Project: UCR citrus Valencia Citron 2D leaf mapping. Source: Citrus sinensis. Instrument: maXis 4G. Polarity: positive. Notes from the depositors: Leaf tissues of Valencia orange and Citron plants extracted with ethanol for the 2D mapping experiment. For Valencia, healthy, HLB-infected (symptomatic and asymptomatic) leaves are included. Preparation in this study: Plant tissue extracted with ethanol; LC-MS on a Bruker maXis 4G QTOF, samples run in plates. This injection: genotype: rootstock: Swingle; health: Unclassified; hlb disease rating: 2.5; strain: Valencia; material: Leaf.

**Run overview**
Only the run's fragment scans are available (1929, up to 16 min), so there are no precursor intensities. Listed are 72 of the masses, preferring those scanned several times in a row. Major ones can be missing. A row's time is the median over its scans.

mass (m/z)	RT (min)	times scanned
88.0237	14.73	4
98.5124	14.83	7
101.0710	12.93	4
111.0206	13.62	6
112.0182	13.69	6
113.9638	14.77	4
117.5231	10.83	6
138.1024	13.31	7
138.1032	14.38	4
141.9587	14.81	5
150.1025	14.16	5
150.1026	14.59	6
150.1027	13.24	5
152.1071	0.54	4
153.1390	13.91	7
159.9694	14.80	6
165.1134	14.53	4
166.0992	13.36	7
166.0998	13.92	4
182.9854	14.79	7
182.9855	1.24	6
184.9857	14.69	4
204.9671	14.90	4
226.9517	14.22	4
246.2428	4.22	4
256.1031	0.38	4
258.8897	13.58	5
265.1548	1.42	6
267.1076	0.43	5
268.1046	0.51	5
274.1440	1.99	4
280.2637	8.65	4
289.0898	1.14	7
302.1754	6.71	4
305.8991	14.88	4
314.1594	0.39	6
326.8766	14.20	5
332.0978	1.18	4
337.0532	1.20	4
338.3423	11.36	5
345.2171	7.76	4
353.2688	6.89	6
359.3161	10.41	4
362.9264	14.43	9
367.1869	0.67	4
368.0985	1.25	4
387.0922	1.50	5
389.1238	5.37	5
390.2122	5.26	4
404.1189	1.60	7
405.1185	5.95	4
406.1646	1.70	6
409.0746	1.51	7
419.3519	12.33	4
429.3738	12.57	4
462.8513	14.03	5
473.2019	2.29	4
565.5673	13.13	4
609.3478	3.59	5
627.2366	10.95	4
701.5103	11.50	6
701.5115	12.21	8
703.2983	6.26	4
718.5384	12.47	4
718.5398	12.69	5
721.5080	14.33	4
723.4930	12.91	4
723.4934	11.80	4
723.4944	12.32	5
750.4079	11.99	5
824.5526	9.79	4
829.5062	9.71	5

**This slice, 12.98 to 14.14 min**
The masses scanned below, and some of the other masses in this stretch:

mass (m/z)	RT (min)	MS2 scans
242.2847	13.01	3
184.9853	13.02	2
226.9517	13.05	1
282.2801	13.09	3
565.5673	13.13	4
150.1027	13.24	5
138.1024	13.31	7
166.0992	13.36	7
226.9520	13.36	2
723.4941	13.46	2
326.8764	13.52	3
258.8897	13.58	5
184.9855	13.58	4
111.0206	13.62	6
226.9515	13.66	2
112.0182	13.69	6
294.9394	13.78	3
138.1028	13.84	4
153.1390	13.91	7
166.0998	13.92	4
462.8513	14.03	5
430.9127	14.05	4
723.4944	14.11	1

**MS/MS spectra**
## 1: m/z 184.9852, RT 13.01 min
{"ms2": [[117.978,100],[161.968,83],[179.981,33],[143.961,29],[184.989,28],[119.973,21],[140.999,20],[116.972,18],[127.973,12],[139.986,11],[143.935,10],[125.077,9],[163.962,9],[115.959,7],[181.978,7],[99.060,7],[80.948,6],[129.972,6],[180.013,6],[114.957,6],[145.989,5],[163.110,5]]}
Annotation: Reads as inorganic or metal-containing ion.

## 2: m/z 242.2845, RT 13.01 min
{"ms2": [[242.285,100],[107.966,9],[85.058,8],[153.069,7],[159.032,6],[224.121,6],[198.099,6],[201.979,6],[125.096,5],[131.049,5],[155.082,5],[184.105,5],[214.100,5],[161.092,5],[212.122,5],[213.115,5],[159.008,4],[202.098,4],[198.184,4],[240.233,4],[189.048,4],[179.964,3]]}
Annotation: Composition C16H36N+; not identified further.

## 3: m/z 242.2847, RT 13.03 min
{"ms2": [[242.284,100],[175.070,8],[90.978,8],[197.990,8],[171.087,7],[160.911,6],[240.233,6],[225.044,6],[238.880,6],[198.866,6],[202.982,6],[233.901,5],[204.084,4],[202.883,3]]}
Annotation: Tentative composition C16H36N+.

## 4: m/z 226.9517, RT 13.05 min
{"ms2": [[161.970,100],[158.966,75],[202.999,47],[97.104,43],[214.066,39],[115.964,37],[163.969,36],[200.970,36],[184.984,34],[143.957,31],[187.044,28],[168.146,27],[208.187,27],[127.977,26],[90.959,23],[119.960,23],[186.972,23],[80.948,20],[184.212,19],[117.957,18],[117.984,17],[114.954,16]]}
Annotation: Reads as salt cluster ion.

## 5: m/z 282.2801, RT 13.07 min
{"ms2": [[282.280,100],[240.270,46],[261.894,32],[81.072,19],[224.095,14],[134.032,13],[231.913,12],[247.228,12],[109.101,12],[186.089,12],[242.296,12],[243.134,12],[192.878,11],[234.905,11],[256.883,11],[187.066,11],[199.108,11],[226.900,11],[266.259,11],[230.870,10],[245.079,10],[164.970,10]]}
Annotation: Tentative composition C18H36NO+. Some main peaks are unassigned, so the spectrum may be mixed.

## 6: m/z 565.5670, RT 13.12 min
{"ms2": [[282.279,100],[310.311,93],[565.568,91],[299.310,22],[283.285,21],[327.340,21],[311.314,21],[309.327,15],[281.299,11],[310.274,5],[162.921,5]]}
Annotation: [M+H]+ of C36H72N2O2; probably N-[2-(hexadecanoylamino)ethyl]octadecanamide, CCCCCCCCCCCCCCCCCC(=O)NCCNC(=O)CCCCCCCCCCCCCCC or a near isomer. A better scan would help confirm this.
Fragment ions: m/z 565.568 C36H73N2O2+ (precursor) | m/z 310.311 C20H40NO+ | m/z 310.274 C19H36NO2+ | m/z 309.327 C20H41N2+ | m/z 282.279 C18H36NO+

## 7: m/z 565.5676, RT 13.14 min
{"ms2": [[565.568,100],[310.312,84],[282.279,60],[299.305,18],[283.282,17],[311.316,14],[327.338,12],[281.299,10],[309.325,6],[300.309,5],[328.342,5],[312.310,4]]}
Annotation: [M+H]+ of C36H72N2O2; probably N-[2-(hexadecanoylamino)ethyl]octadecanamide, CCCCCCCCCCCCCCCCCC(=O)NCCNC(=O)CCCCCCCCCCCCCCC or a near isomer. A better scan would help confirm this.
Fragment ions: m/z 565.568 C36H73N2O2+ (precursor) | m/z 327.338 C20H43N2O+ | m/z 310.312 C20H40NO+ | m/z 299.305 C18H39N2O+ | m/z 282.279 C18H36NO+

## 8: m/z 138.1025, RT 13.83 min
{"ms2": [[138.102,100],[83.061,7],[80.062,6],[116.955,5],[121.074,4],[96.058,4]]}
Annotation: Ion C7H12N3+, likely [M+H]+ of C7H11N3; structure open.
Fragment ions: m/z 138.102 C7H12N3+ (precursor) | m/z 83.061 C4H7N2+
Possible structures for C7H11N3 [M+H]+ (probability): Isaxonine, CC(C)Nc1ncccn1, p=0.35 | 2-ethyl-6-methylpyrimidin-4-amine, CCc1nc(C)cc(N)n1, p=0.03 | none of these, p=0.62

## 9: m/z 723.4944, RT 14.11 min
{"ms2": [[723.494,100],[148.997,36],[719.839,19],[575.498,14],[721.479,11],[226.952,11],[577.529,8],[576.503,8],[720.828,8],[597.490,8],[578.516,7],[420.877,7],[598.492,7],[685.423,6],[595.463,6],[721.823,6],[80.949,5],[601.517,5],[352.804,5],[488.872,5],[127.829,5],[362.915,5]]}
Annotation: [M+Na]+ of C39H73O8P; a weak lead is 1-palmitoyl-2-linoleoyl-glycero-3-phosphoethanol, CCCCCC=CCC=CCCCCCCCC(=O)OC(COC(=O)CCCCCCCCCCCCCCC)COP(=O)(O)OCC or something close to it.

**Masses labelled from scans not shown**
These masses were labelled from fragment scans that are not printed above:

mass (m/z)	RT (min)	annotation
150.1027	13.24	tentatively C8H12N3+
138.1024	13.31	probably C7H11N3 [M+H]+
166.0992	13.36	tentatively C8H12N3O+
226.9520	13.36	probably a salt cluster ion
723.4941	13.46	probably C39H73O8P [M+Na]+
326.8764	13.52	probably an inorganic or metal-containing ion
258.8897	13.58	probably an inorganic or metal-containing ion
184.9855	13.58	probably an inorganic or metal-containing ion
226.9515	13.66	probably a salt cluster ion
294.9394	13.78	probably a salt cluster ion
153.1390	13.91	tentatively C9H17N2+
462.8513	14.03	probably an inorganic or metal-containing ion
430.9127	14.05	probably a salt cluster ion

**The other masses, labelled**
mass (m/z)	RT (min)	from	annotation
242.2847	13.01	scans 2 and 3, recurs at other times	probably C16H36N+ (perhaps background, or a peak's tail)
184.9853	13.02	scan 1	probably an inorganic or metal-containing ion
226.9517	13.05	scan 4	probably a salt cluster ion
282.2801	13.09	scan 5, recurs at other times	tentatively C18H36NO+ (the spectrum may be mixed) (perhaps background, or a peak's tail)
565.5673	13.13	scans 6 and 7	likely N-[2-(hexadecanoylamino)ethyl]octadecanamide or an isomer, C36H72N2O2 [M+H]+, usually a lab contaminant
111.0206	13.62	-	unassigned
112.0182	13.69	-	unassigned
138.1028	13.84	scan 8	probably C7H11N3 [M+H]+
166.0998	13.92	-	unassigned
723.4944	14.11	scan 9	tentatively 1-palmitoyl-2-linoleoyl-glycero-3-phosphoethanol or an isomer, C39H73O8P [M+Na]+